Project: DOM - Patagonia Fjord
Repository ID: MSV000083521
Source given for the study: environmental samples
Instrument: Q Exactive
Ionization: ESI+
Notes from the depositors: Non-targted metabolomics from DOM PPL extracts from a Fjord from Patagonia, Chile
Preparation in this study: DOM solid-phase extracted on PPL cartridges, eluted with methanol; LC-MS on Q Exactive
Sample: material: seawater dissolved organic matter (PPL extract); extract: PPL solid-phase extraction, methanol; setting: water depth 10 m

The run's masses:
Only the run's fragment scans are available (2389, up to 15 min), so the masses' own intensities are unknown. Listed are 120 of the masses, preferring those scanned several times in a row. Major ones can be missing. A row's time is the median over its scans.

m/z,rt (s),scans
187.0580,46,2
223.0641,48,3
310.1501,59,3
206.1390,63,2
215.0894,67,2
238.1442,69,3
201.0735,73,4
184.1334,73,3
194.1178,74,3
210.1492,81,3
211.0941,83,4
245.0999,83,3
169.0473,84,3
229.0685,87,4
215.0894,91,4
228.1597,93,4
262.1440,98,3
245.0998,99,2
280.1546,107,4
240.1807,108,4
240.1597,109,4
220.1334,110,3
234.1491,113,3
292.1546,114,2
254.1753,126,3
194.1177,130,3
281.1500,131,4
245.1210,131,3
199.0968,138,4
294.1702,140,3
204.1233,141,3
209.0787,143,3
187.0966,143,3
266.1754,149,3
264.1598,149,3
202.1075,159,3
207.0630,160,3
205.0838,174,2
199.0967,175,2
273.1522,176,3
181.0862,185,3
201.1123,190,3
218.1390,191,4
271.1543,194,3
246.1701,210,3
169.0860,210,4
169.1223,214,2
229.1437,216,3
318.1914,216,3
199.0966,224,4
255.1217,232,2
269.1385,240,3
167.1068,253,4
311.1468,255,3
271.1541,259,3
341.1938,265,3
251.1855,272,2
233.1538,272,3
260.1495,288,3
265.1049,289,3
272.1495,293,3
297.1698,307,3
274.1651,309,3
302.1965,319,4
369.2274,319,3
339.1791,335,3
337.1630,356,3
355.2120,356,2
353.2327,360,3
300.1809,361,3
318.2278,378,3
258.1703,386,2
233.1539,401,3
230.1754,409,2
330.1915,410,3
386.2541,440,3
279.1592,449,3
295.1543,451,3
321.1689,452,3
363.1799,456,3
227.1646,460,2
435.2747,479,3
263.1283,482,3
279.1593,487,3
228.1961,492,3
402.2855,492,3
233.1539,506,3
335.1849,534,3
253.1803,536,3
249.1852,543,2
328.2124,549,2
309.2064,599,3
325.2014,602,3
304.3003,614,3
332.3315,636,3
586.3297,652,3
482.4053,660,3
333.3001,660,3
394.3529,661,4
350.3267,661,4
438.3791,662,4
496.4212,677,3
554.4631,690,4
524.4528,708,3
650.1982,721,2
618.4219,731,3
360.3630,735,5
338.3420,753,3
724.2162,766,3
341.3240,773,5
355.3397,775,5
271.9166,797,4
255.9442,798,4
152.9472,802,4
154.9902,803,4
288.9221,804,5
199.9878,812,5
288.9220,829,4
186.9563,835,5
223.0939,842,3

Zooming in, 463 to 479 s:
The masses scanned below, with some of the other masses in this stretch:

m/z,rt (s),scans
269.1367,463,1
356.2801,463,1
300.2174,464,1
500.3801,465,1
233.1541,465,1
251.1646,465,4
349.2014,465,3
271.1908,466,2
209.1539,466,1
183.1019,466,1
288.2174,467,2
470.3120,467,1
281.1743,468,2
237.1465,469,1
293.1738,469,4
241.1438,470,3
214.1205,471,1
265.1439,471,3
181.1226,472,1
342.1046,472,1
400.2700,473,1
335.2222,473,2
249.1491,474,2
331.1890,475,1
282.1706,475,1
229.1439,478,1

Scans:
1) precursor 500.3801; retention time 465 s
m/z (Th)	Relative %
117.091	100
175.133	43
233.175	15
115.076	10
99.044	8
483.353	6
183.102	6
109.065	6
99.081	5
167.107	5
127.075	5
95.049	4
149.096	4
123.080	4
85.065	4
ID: Likely PPG (8), CC(O)COC(C)COC(C)COC(C)COC(C)COC(C)COC(C)COC(C)CO (C24H50O9, [M+NH4]+). Estimated probability 0.73.
Possible structures for C24H50O9 [M+NH4]+ (probability): 73% PPG (8), CC(O)COC(C)COC(C)COC(C)COC(C)COC(C)COC(C)COC(C)CO; 5% OCCCOCCCOCCCOCCCOCCCOCCCOCCCOCCCO; 4% CC(O)COC(C)COC(C)COC(C)COCC(C)OCC(C)OCC(C)OCC(C)O; 18% other
Fragment ions: m/z 483.353 C24H51O9+ loss of NH3; m/z 233.175 C12H25O4+; m/z 183.102 C10H15O3+; m/z 175.133 C9H19O3+; m/z 167.107 C10H15O2+; m/z 127.075 C7H11O2+; m/z 117.091 C6H13O2+; m/z 115.076 C6H11O2+; m/z 109.065 C7H9O+; m/z 99.081 C6H11O+; m/z 99.044 C5H7O2+; m/z 95.049 C6H7O+; m/z 85.065 C5H9O+

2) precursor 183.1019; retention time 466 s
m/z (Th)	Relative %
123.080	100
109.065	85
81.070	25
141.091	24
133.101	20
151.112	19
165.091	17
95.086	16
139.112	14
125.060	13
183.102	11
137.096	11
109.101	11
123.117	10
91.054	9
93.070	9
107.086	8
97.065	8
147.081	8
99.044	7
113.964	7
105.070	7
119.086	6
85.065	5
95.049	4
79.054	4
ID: Ion formula C10H15O3+; adduct and structure open. Estimated probability 0.99.
Fragment ions: m/z 183.102 C10H15O3+ (precursor); m/z 165.091 C10H13O2+ loss of H2O; m/z 147.081 C10H11O+ loss of 2 H2O; m/z 141.091 C8H13O2+ loss of C2H2O; m/z 139.112 C9H15O+ loss of CO2; m/z 137.096 C9H13O+ loss of CH2O2; m/z 125.060 C7H9O2+ loss of C3H6O; m/z 119.086 C9H11+ loss of CH2O2 + H2O; m/z 109.101 C8H13+ loss of C2H2O3; m/z 109.065 C7H9O+ loss of C3H6O2; m/z 107.086 C8H11+ loss of C2H4O3; m/z 105.070 C8H9+ loss of C2H6O3; m/z 99.044 C5H7O2+ loss of C5H8O; m/z 97.065 C6H9O+ loss of C4H6O2; m/z 95.086 C7H11+ loss of C3H4O3; m/z 95.049 C6H7O+ loss of C4H8O2; m/z 93.070 C7H9+ loss of C3H6O3; m/z 91.054 C7H7+ loss of C3H8O3; m/z 85.065 C5H9O+ loss of C5H6O2; m/z 81.070 C6H9+ loss of C4H6O3; m/z 79.054 C6H7+ loss of C4H8O3

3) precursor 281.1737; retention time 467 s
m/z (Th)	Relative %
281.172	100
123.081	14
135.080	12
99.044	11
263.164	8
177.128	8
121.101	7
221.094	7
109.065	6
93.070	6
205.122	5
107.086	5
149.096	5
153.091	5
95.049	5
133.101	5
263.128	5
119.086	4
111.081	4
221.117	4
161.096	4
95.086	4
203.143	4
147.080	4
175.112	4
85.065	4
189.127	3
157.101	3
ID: Small ions: 153.091 C9H13O2+, 119.086 C9H11+, 111.081 C7H11O+, 109.065 C7H9O+, 107.086 C8H11+, 99.044 C5H7O2+, 95.086 C7H11+, 95.049 C6H7O+, 93.070 C7H9+, 85.065 C5H9O+. No formula scored well. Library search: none.

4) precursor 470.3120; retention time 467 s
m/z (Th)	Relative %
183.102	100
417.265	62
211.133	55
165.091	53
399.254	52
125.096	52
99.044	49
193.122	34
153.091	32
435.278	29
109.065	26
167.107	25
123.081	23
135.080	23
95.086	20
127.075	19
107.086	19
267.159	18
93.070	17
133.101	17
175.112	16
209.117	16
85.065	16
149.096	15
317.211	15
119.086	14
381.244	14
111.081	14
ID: Ion C25H44NO7+, likely [M+NH4]+ of C25H40O7; structure open. Estimated probability 0.88.
Fragment ions: m/z 399.254 C25H35O4+; m/z 381.244 C25H33O3+; m/z 267.159 C15H23O4+; m/z 211.133 C12H19O3+; m/z 209.117 C12H17O3+; m/z 193.122 C12H17O2+; m/z 183.102 C10H15O3+; m/z 175.112 C12H15O+; m/z 167.107 C10H15O2+; m/z 165.091 C10H13O2+; m/z 153.091 C9H13O2+; m/z 127.075 C7H11O2+; m/z 119.086 C9H11+; m/z 111.081 C7H11O+; m/z 109.065 C7H9O+; m/z 107.086 C8H11+; m/z 99.044 C5H7O2+; m/z 95.086 C7H11+; m/z 93.070 C7H9+; m/z 85.065 C5H9O+

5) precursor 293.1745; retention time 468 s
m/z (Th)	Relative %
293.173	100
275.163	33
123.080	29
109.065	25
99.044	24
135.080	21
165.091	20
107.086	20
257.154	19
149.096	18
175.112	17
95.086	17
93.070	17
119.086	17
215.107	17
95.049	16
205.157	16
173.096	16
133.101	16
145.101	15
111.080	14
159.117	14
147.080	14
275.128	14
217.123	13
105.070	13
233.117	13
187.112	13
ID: Ion formula C17H25O4+; adduct and structure open. Estimated probability 1.00.
Fragment ions: m/z 293.173 C17H25O4+ (precursor); m/z 275.163 C17H23O3+ loss of H2O; m/z 257.154 C17H21O2+ loss of 2 H2O; m/z 233.117 C14H17O3+ loss of C3H8O; m/z 217.123 C14H17O2+ loss of C3H8O2; m/z 215.107 C14H15O2+; m/z 187.112 C13H15O+ loss of C4H10O3; m/z 175.112 C12H15O+ loss of C5H10O3; m/z 173.096 C12H13O+ loss of C5H12O3; m/z 165.091 C10H13O2+ loss of C7H12O2; m/z 159.117 C12H15+ loss of C5H10O4; m/z 147.080 C10H11O+ loss of C7H14O3; m/z 145.101 C11H13+ loss of C6H12O4; m/z 119.086 C9H11+ loss of C8H14O4; m/z 111.080 C7H11O+ loss of C10H14O3; m/z 109.065 C7H9O+ loss of C10H16O3; m/z 107.086 C8H11+ loss of C9H14O4; m/z 105.070 C8H9+ loss of C9H16O4; m/z 99.044 C5H7O2+ loss of C12H18O2; m/z 95.086 C7H11+ loss of C10H14O4; m/z 95.049 C6H7O+ loss of C11H18O3; m/z 93.070 C7H9+

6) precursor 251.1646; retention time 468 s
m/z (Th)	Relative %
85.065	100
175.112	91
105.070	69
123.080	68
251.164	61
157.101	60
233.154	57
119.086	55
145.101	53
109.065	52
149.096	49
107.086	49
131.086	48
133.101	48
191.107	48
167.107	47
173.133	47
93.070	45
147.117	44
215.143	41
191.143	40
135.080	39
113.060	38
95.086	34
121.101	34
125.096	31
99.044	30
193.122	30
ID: Ion C15H23O3+, likely [M+H]+ of C15H22O3; structure open. Estimated probability 0.79.
Fragment ions: m/z 251.164 C15H23O3+ (precursor); m/z 233.154 C15H21O2+ loss of H2O; m/z 215.143 C15H19O+ loss of 2 H2O; m/z 193.122 C12H17O2+ loss of C3H6O; m/z 191.143 C13H19O+ loss of C2H4O2; m/z 191.107 C12H15O2+ loss of C3H8O; m/z 175.112 C12H15O+ loss of C3H8O2; m/z 173.133 C13H17+ loss of C2H6O3; m/z 167.107 C10H15O2+ loss of C5H8O; m/z 157.101 C12H13+; m/z 147.117 C11H15+ loss of C4H8O3; m/z 145.101 C11H13+ loss of C4H10O3; m/z 131.086 C10H11+ loss of C5H12O3; m/z 119.086 C9H11+ loss of C6H12O3; m/z 113.060 C6H9O2+ loss of C9H14O; m/z 109.065 C7H9O+ loss of C8H14O2; m/z 107.086 C8H11+ loss of C7H12O3; m/z 105.070 C8H9+ loss of C7H14O3; m/z 99.044 C5H7O2+ loss of C10H16O; m/z 95.086 C7H11+ loss of C8H12O3; m/z 93.070 C7H9+ loss of C8H14O3; m/z 85.065 C5H9O+ loss of C10H14O2

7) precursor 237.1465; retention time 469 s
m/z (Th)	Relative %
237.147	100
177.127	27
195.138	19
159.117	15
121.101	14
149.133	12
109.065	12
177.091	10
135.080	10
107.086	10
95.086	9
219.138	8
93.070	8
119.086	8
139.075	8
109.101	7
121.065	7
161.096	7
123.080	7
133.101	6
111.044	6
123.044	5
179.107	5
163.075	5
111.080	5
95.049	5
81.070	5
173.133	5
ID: Ion C12H22NaO3+, likely [M+Na]+ of C12H22O3; structure open. This ion alone may not settle the call. Estimated probability 0.82.
Fragment ions: m/z 237.147 C12H22NaO3+ (precursor); m/z 195.138 C12H19O2+; m/z 177.127 C12H17O+; m/z 159.117 C12H15+; m/z 149.133 C11H17+; m/z 139.075 C8H11O2+; m/z 121.065 C8H9O+; m/z 119.086 C9H11+; m/z 111.080 C7H11O+ loss of C5H11NaO2; m/z 111.044 C6H7O2+; m/z 109.101 C8H13+ loss of C4H9NaO3; m/z 109.065 C7H9O+; m/z 107.086 C8H11+; m/z 95.086 C7H11+ loss of C5H11NaO3; m/z 95.049 C6H7O+; m/z 93.070 C7H9+; m/z 81.070 C6H9+ loss of C6H13NaO3

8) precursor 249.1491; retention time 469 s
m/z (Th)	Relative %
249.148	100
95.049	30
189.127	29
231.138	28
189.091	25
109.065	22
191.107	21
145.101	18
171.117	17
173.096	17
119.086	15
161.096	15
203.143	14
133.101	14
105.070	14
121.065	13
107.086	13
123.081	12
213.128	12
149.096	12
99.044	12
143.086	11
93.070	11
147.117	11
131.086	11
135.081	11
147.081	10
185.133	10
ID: Ion formula C15H21O3+; adduct and structure open. Estimated probability 1.00.
Fragment ions: m/z 249.148 C15H21O3+ (precursor); m/z 231.138 C15H19O2+ loss of H2O; m/z 213.128 C15H17O+ loss of 2 H2O; m/z 203.143 C14H19O+ loss of CH2O2; m/z 191.107 C12H15O2+ loss of C3H6O; m/z 189.127 C13H17O+ loss of C2H4O2; m/z 189.091 C12H13O2+ loss of C3H8O; m/z 185.133 C14H17+ loss of CH2O2 + H2O; m/z 173.096 C12H13O+ loss of C3H8O2; m/z 171.117 C13H15+ loss of C2H6O3; m/z 161.096 C11H13O+ loss of C4H8O2; m/z 147.117 C11H15+ loss of C4H6O3; m/z 147.081 C10H11O+ loss of C5H10O2; m/z 145.101 C11H13+ loss of C4H8O3; m/z 143.086 C11H11+ loss of C4H10O3; m/z 131.086 C10H11+ loss of C5H10O3; m/z 121.065 C8H9O+ loss of C7H12O2; m/z 119.086 C9H11+ loss of C6H10O3; m/z 109.065 C7H9O+ loss of C8H12O2; m/z 107.086 C8H11+ loss of C7H10O3; m/z 105.070 C8H9+ loss of C7H12O3; m/z 99.044 C5H7O2+ loss of C10H14O; m/z 95.049 C6H7O+ loss of C9H14O2; m/z 93.070 C7H9+ loss of C8H12O3

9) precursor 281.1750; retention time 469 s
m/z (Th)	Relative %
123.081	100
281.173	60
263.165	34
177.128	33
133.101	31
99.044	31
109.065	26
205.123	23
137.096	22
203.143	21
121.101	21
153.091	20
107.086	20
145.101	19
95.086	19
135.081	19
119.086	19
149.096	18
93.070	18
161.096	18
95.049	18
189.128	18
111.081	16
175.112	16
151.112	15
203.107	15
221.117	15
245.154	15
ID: Ion formula C16H25O4+; adduct and structure open. Estimated probability 1.00.
Fragment ions: m/z 281.173 C16H25O4+ (precursor); m/z 263.165 C16H23O3+ loss of H2O; m/z 245.154 C16H21O2+ loss of 2 H2O; m/z 221.117 C13H17O3+ loss of C3H8O; m/z 205.123 C13H17O2+ loss of C3H8O2; m/z 203.143 C14H19O+ loss of C2H6O3; m/z 203.107 C13H15O2+; m/z 189.128 C13H17O+ loss of C3H8O3; m/z 177.128 C12H17O+ loss of C4H8O3; m/z 175.112 C12H15O+ loss of C4H10O3; m/z 161.096 C11H13O+ loss of C5H12O3; m/z 153.091 C9H13O2+ loss of C7H12O2; m/z 151.112 C10H15O+ loss of C6H10O3; m/z 145.101 C11H13+ loss of C5H12O4; m/z 137.096 C9H13O+ loss of C7H12O3; m/z 119.086 C9H11+ loss of C7H14O4; m/z 111.081 C7H11O+ loss of C9H14O3; m/z 109.065 C7H9O+ loss of C9H16O3; m/z 107.086 C8H11+ loss of C8H14O4; m/z 99.044 C5H7O2+ loss of C11H18O2; m/z 95.086 C7H11+ loss of C9H14O4; m/z 95.049 C6H7O+ loss of C10H18O3; m/z 93.070 C7H9+ loss of C9H16O4

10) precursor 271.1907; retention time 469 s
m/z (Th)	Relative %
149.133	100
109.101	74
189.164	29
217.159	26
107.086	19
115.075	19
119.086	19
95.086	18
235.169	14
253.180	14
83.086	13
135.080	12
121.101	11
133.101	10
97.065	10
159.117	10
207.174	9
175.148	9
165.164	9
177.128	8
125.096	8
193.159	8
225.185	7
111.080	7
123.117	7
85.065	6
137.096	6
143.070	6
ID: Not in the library, but it fragments like Verrucarol (CC1=CC2OC3CC(O)C(C)(C2(CO)CC1)C31CO1) offset by +4.0313 = +H4. That gives C15H26O4 ([M+H]+). The formula is firmer than the structure.
Fragment ions: m/z 253.180 C15H25O3+ loss of H2O; m/z 235.169 C15H23O2+ loss of 2 H2O; m/z 217.159 C15H21O+ loss of 3 H2O; m/z 207.174 C14H23O+ loss of CH2O2 + H2O; m/z 193.159 C13H21O+ loss of C2H6O3; m/z 189.164 C14H21+; m/z 177.128 C12H17O+; m/z 175.148 C13H19+; m/z 165.164 C12H21+ loss of C3H6O4; m/z 159.117 C12H15+; m/z 149.133 C11H17+ loss of C4H10O4; m/z 137.096 C9H13O+ loss of C6H14O3; m/z 123.117 C9H15+ loss of C6H12O4; m/z 119.086 C9H11+; m/z 109.101 C8H13+ loss of C7H14O4; m/z 107.086 C8H11+ loss of C7H16O4; m/z 97.065 C6H9O+ loss of C9H18O3; m/z 95.086 C7H11+ loss of C8H16O4; m/z 83.086 C6H11+ loss of C9H16O4

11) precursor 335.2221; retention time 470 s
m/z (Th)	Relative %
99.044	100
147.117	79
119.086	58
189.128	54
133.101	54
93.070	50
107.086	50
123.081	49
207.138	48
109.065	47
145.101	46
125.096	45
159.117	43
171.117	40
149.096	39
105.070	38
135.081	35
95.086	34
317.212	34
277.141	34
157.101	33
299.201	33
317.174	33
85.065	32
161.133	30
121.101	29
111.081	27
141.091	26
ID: Ion formula C20H31O4+; adduct and structure open. Estimated probability 1.00.
Fragment ions: m/z 317.212 C20H29O3+ loss of H2O; m/z 299.201 C20H27O2+ loss of 2 H2O; m/z 207.138 C13H19O2+ loss of C7H12O2; m/z 189.128 C13H17O+ loss of C7H14O3; m/z 171.117 C13H15+ loss of C7H16O4; m/z 161.133 C12H17+ loss of C8H14O4; m/z 159.117 C12H15+ loss of C8H16O4; m/z 157.101 C12H13+ loss of C8H18O4; m/z 147.117 C11H15+ loss of C9H16O4; m/z 145.101 C11H13+ loss of C9H18O4; m/z 141.091 C8H13O2+ loss of C12H18O2; m/z 119.086 C9H11+; m/z 111.081 C7H11O+; m/z 109.065 C7H9O+; m/z 107.086 C8H11+; m/z 105.070 C8H9+; m/z 99.044 C5H7O2+; m/z 95.086 C7H11+; m/z 93.070 C7H9+; m/z 85.065 C5H9O+

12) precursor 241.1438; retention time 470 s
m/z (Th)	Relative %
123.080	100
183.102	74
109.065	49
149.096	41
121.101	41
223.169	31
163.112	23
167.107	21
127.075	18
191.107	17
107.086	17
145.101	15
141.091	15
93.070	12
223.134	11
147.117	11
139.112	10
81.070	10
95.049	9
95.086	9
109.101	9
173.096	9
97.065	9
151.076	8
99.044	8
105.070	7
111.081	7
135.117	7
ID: Ion formula C13H21O4+; adduct and structure open. Estimated probability 1.00.
Fragment ions: m/z 191.107 C12H15O2+; m/z 183.102 C10H15O3+ loss of C3H6O; m/z 173.096 C12H13O+; m/z 167.107 C10H15O2+ loss of C3H6O2; m/z 163.112 C11H15O+ loss of C2H6O3; m/z 151.076 C9H11O2+ loss of C4H10O2; m/z 147.117 C11H15+ loss of C2H6O4; m/z 145.101 C11H13+; m/z 141.091 C8H13O2+ loss of C5H8O2; m/z 139.112 C9H15O+ loss of C4H6O3; m/z 135.117 C10H15+ loss of C3H6O4; m/z 127.075 C7H11O2+ loss of C6H10O2; m/z 111.081 C7H11O+ loss of C6H10O3; m/z 109.101 C8H13+ loss of C5H8O4; m/z 109.065 C7H9O+ loss of C6H12O3; m/z 107.086 C8H11+ loss of C5H10O4; m/z 105.070 C8H9+ loss of C5H12O4; m/z 99.044 C5H7O2+ loss of C8H14O2; m/z 97.065 C6H9O+ loss of C7H12O3; m/z 95.086 C7H11+ loss of C6H10O4; m/z 95.049 C6H7O+ loss of C7H14O3; m/z 93.070 C7H9+ loss of C6H12O4; m/z 81.070 C6H9+ loss of C7H12O4

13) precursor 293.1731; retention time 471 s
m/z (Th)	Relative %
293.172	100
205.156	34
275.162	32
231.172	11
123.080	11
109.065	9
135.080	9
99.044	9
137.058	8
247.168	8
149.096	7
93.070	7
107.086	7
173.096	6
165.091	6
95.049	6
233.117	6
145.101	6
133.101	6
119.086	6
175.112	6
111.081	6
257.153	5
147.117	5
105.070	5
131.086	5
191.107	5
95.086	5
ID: Ion C15H26NaO4+, likely [M+Na]+ of C15H26O4; structure open. Estimated probability 0.76.
Fragment ions: m/z 293.172 C15H26NaO4+ (precursor); m/z 275.162 C15H24NaO3+ loss of H2O; m/z 247.168 C14H24NaO2+ loss of CH2O2; m/z 231.172 C14H24NaO+ loss of CH2O3; m/z 205.156 C12H22NaO+ loss of C3H4O3; m/z 191.107 C12H15O2+; m/z 175.112 C12H15O+; m/z 173.096 C12H13O+; m/z 165.091 C10H13O2+; m/z 147.117 C11H15+; m/z 145.101 C11H13+; m/z 137.058 C6H10NaO2+ loss of C9H16O2; m/z 131.086 C10H11+; m/z 119.086 C9H11+; m/z 111.081 C7H11O+ loss of C8H15NaO3; m/z 109.065 C7H9O+ loss of C8H17NaO3; m/z 107.086 C8H11+ loss of C7H15NaO4; m/z 105.070 C8H9+; m/z 99.044 C5H7O2+ loss of C10H19NaO2; m/z 95.086 C7H11+ loss of C8H15NaO4; m/z 95.049 C6H7O+ loss of C9H19NaO3; m/z 93.070 C7H9+

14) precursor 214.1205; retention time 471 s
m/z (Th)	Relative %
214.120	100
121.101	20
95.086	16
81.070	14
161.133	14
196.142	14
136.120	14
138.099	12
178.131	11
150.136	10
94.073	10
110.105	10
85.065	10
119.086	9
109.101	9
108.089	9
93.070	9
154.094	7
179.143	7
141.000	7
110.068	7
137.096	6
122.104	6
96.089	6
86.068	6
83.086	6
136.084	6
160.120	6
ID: Ion formula C12H17NNaO+; adduct and structure open. This ion alone may not settle the call.

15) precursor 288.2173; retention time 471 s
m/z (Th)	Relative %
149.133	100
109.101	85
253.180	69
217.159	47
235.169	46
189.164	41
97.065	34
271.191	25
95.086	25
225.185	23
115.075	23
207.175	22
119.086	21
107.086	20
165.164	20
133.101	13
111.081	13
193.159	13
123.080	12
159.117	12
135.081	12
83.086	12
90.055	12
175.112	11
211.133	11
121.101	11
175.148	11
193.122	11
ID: Appears at about the same time as scan 10, and together they fit one molecule, C15H26O4, as [M+H]+ there and [M+NH4]+ here. That would make the ion C15H30NO4+.
Fragment ions: m/z 271.191 C15H27O4+ loss of NH3; m/z 253.180 C15H25O3+ loss of H2O + NH3; m/z 235.169 C15H23O2+ loss of 2 H2O + NH3; m/z 225.185 C14H25O2+ loss of CH5NO2; m/z 217.159 C15H21O+; m/z 211.133 C12H19O3+; m/z 207.175 C14H23O+; m/z 193.159 C13H21O+; m/z 193.122 C12H17O2+; m/z 189.164 C14H21+; m/z 175.148 C13H19+; m/z 175.112 C12H15O+; m/z 165.164 C12H21+ loss of C3H9NO4; m/z 159.117 C12H15+; m/z 149.133 C11H17+; m/z 119.086 C9H11+; m/z 115.075 C6H11O2+ loss of C9H19NO2; m/z 111.081 C7H11O+ loss of C8H19NO3; m/z 109.101 C8H13+ loss of C7H17NO4; m/z 107.086 C8H11+; m/z 97.065 C6H9O+ loss of C9H21NO3; m/z 95.086 C7H11+ loss of C8H19NO4; m/z 83.086 C6H11+

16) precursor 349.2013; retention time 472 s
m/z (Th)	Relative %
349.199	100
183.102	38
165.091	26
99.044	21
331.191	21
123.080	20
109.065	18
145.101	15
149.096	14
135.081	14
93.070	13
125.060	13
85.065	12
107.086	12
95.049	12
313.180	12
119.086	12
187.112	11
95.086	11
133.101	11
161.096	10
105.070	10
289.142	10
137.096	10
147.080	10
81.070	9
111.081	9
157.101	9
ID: Ion formula C20H29O5+; adduct and structure open. Estimated probability 0.99.
Fragment ions: m/z 349.199 C20H29O5+ (precursor); m/z 331.191 C20H27O4+ loss of H2O; m/z 313.180 C20H25O3+ loss of 2 H2O; m/z 187.112 C13H15O+ loss of C7H14O4; m/z 183.102 C10H15O3+ loss of C10H14O2; m/z 165.091 C10H13O2+ loss of C10H16O3; m/z 161.096 C11H13O+ loss of C9H16O4; m/z 157.101 C12H13+ loss of C8H16O5; m/z 147.080 C10H11O+; m/z 145.101 C11H13+; m/z 137.096 C9H13O+; m/z 125.060 C7H9O2+; m/z 119.086 C9H11+; m/z 111.081 C7H11O+; m/z 109.065 C7H9O+; m/z 107.086 C8H11+; m/z 105.070 C8H9+; m/z 99.044 C5H7O2+; m/z 95.086 C7H11+; m/z 95.049 C6H7O+; m/z 93.070 C7H9+; m/z 85.065 C5H9O+; m/z 81.070 C6H9+

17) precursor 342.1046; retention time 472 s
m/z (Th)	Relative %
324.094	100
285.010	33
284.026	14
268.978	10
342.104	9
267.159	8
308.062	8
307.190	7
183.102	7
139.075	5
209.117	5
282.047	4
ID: Mass differences fit H2O to 324.094. Small ions: 139.075 C8H11O2+. No formula scored well. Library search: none.

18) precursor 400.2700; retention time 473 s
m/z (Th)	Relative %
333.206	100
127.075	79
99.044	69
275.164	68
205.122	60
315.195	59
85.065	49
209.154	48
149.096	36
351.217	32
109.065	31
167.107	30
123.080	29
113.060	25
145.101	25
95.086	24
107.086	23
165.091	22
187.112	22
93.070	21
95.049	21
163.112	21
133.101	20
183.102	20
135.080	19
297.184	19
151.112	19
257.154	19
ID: Ion C21H38NO6+, likely [M+NH4]+ of C21H34O6; structure open. Estimated probability 0.96.
Fragment ions: m/z 351.217 C20H31O5+; m/z 333.206 C20H29O4+; m/z 315.195 C20H27O3+; m/z 297.184 C20H25O2+; m/z 209.154 C13H21O2+ loss of C8H17NO4; m/z 205.122 C13H17O2+; m/z 187.112 C13H15O+; m/z 183.102 C10H15O3+; m/z 167.107 C10H15O2+; m/z 165.091 C10H13O2+; m/z 163.112 C11H15O+; m/z 151.112 C10H15O+; m/z 145.101 C11H13+; m/z 127.075 C7H11O2+; m/z 113.060 C6H9O2+; m/z 109.065 C7H9O+; m/z 107.086 C8H11+; m/z 99.044 C5H7O2+; m/z 95.086 C7H11+; m/z 95.049 C6H7O+; m/z 93.070 C7H9+; m/z 85.065 C5H9O+

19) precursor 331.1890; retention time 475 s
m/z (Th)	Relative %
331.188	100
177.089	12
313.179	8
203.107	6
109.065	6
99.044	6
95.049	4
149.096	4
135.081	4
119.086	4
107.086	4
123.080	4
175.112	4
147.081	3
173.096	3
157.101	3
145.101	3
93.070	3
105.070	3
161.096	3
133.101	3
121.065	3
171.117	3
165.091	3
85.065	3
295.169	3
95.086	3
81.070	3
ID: Ion formula C18H28NaO4+; adduct and structure open. This ion alone may not settle the call. Estimated probability 0.92.
Fragment ions: m/z 331.188 C18H28NaO4+ (precursor); m/z 203.107 C13H15O2+; m/z 177.089 C9H14NaO2+ loss of C9H14O2; m/z 175.112 C12H15O+ loss of C6H13NaO3; m/z 173.096 C12H13O+; m/z 171.117 C13H15+; m/z 165.091 C10H13O2+ loss of C8H15NaO2; m/z 161.096 C11H13O+ loss of C7H15NaO3; m/z 157.101 C12H13+; m/z 147.081 C10H11O+ loss of C8H17NaO3; m/z 145.101 C11H13+ loss of C7H15NaO4; m/z 121.065 C8H9O+; m/z 119.086 C9H11+; m/z 109.065 C7H9O+; m/z 107.086 C8H11+; m/z 105.070 C8H9+; m/z 99.044 C5H7O2+; m/z 95.086 C7H11+; m/z 95.049 C6H7O+; m/z 93.070 C7H9+; m/z 85.065 C5H9O+; m/z 81.070 C6H9+

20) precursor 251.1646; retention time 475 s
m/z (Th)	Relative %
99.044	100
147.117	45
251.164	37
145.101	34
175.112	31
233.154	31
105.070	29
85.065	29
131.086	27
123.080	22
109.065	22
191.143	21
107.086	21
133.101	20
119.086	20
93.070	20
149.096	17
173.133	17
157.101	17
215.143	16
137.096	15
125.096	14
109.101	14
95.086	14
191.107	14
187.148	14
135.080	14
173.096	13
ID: Ion formula C15H23O3+; adduct and structure open. Estimated probability 1.00.
Fragment ions: m/z 251.164 C15H23O3+ (precursor); m/z 233.154 C15H21O2+ loss of H2O; m/z 215.143 C15H19O+ loss of 2 H2O; m/z 191.143 C13H19O+ loss of C2H4O2; m/z 191.107 C12H15O2+ loss of C3H8O; m/z 187.148 C14H19+ loss of CH2O2 + H2O; m/z 175.112 C12H15O+ loss of C3H8O2; m/z 173.133 C13H17+ loss of C2H6O3; m/z 173.096 C12H13O+; m/z 157.101 C12H13+; m/z 147.117 C11H15+ loss of C4H8O3; m/z 145.101 C11H13+ loss of C4H10O3; m/z 137.096 C9H13O+ loss of C6H10O2; m/z 131.086 C10H11+ loss of C5H12O3; m/z 119.086 C9H11+ loss of C6H12O3; m/z 109.101 C8H13+ loss of C7H10O3; m/z 109.065 C7H9O+ loss of C8H14O2; m/z 107.086 C8H11+ loss of C7H12O3; m/z 105.070 C8H9+ loss of C7H14O3; m/z 99.044 C5H7O2+ loss of C10H16O; m/z 95.086 C7H11+ loss of C8H12O3; m/z 93.070 C7H9+ loss of C8H14O3; m/z 85.065 C5H9O+ loss of C10H14O2

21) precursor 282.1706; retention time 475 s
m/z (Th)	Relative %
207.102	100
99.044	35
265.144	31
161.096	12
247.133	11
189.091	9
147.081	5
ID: Ion C15H24NO4+, likely [M+NH4]+ of C15H20O4; structure open. Estimated probability 0.99.
Fragment ions: m/z 265.144 C15H21O4+ loss of NH3; m/z 247.133 C15H19O3+ loss of H2O + NH3; m/z 207.102 C12H15O3+ loss of C3H9NO; m/z 189.091 C12H13O2+; m/z 161.096 C11H13O+ loss of C4H11NO3; m/z 147.081 C10H11O+ loss of C5H13NO3; m/z 99.044 C5H7O2+ loss of C10H17NO2

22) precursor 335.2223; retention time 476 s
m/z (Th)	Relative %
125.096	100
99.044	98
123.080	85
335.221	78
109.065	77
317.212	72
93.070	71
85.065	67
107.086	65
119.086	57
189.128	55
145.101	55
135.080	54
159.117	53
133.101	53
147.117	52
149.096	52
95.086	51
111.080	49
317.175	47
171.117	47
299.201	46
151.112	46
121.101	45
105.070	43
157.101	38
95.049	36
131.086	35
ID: Ion formula C20H31O4+; adduct and structure open. Estimated probability 1.00.
Fragment ions: m/z 335.221 C20H31O4+ (precursor); m/z 317.212 C20H29O3+ loss of H2O; m/z 299.201 C20H27O2+ loss of 2 H2O; m/z 189.128 C13H17O+ loss of C7H14O3; m/z 171.117 C13H15+ loss of C7H16O4; m/z 159.117 C12H15+ loss of C8H16O4; m/z 157.101 C12H13+ loss of C8H18O4; m/z 151.112 C10H15O+ loss of C10H16O3; m/z 147.117 C11H15+ loss of C9H16O4; m/z 145.101 C11H13+ loss of C9H18O4; m/z 131.086 C10H11+; m/z 119.086 C9H11+; m/z 111.080 C7H11O+; m/z 109.065 C7H9O+; m/z 107.086 C8H11+; m/z 105.070 C8H9+; m/z 99.044 C5H7O2+; m/z 95.086 C7H11+; m/z 95.049 C6H7O+; m/z 93.070 C7H9+; m/z 85.065 C5H9O+

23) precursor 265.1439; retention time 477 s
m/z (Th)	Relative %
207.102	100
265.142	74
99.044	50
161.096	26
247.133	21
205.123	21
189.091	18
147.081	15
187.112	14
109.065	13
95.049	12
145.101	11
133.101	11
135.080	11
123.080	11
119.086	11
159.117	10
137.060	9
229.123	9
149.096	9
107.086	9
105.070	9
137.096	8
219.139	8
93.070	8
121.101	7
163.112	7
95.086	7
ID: Ion formula C15H21O4+; adduct and structure open. Estimated probability 1.00.
Fragment ions: m/z 265.142 C15H21O4+ (precursor); m/z 247.133 C15H19O3+ loss of H2O; m/z 229.123 C15H17O2+ loss of 2 H2O; m/z 219.139 C14H19O2+ loss of CH2O2; m/z 207.102 C12H15O3+ loss of C3H6O; m/z 205.123 C13H17O2+ loss of C2H4O2; m/z 189.091 C12H13O2+ loss of C3H8O2; m/z 187.112 C13H15O+ loss of C2H6O3; m/z 163.112 C11H15O+ loss of C4H6O3; m/z 161.096 C11H13O+ loss of C4H8O3; m/z 159.117 C12H15+ loss of C3H6O4; m/z 147.081 C10H11O+ loss of C5H10O3; m/z 145.101 C11H13+ loss of C4H8O4; m/z 137.096 C9H13O+ loss of C6H8O3; m/z 137.060 C8H9O2+ loss of C7H12O2; m/z 119.086 C9H11+ loss of C6H10O4; m/z 109.065 C7H9O+ loss of C8H12O3; m/z 107.086 C8H11+ loss of C7H10O4; m/z 105.070 C8H9+ loss of C7H12O4; m/z 99.044 C5H7O2+ loss of C10H14O2; m/z 95.086 C7H11+ loss of C8H10O4; m/z 95.049 C6H7O+ loss of C9H14O3; m/z 93.070 C7H9+ loss of C8H12O4

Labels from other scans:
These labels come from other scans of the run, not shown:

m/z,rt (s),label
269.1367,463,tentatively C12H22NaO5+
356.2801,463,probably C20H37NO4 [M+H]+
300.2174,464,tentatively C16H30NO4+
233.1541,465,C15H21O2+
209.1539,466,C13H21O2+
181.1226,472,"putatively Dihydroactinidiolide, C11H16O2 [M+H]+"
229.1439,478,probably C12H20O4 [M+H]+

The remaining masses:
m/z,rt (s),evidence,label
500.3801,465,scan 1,"likely PPG (8), C24H50O9 [M+NH4]+, usually a lab contaminant"
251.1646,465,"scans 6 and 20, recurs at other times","probably C15H22O3 [M+H]+ (perhaps background, or a peak's tail)"
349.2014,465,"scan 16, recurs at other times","C20H29O5+ (perhaps background, or a peak's tail)"
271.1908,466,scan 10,probably C15H26O4 [M+H]+
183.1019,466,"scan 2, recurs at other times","C10H15O3+ (perhaps background, or a peak's tail)"
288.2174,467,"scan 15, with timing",probably [M+NH4]+ of the molecule that gives 271.1908 (C15H26O4)
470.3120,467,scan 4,probably C25H40O7 [M+NH4]+
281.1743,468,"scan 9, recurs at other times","C16H25O4+ (perhaps background, or a peak's tail)"
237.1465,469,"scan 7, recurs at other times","probably C12H22O3 [M+Na]+ (perhaps background, or a peak's tail)"
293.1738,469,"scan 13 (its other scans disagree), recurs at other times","probably C15H26O4 [M+Na]+ (perhaps background, or a peak's tail)"
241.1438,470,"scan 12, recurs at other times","C13H21O4+ (perhaps background, or a peak's tail)"
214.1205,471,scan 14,probably C12H17NNaO+
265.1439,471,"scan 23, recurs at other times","C15H21O4+ (perhaps background, or a peak's tail)"
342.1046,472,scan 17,unassigned
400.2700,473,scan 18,probably C21H34O6 [M+NH4]+
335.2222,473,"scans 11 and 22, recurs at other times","C20H31O4+ (perhaps background, or a peak's tail)"
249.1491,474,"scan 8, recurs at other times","C15H21O3+ (perhaps background, or a peak's tail)"
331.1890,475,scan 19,probably C18H28NaO4+
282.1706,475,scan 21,probably C15H20O4 [M+NH4]+

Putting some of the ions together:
- At 466 s, 2 masses probably come from one molecule, C15H26O4: 271.1908 [M+H]+ and 288.2174 [M+NH4]+.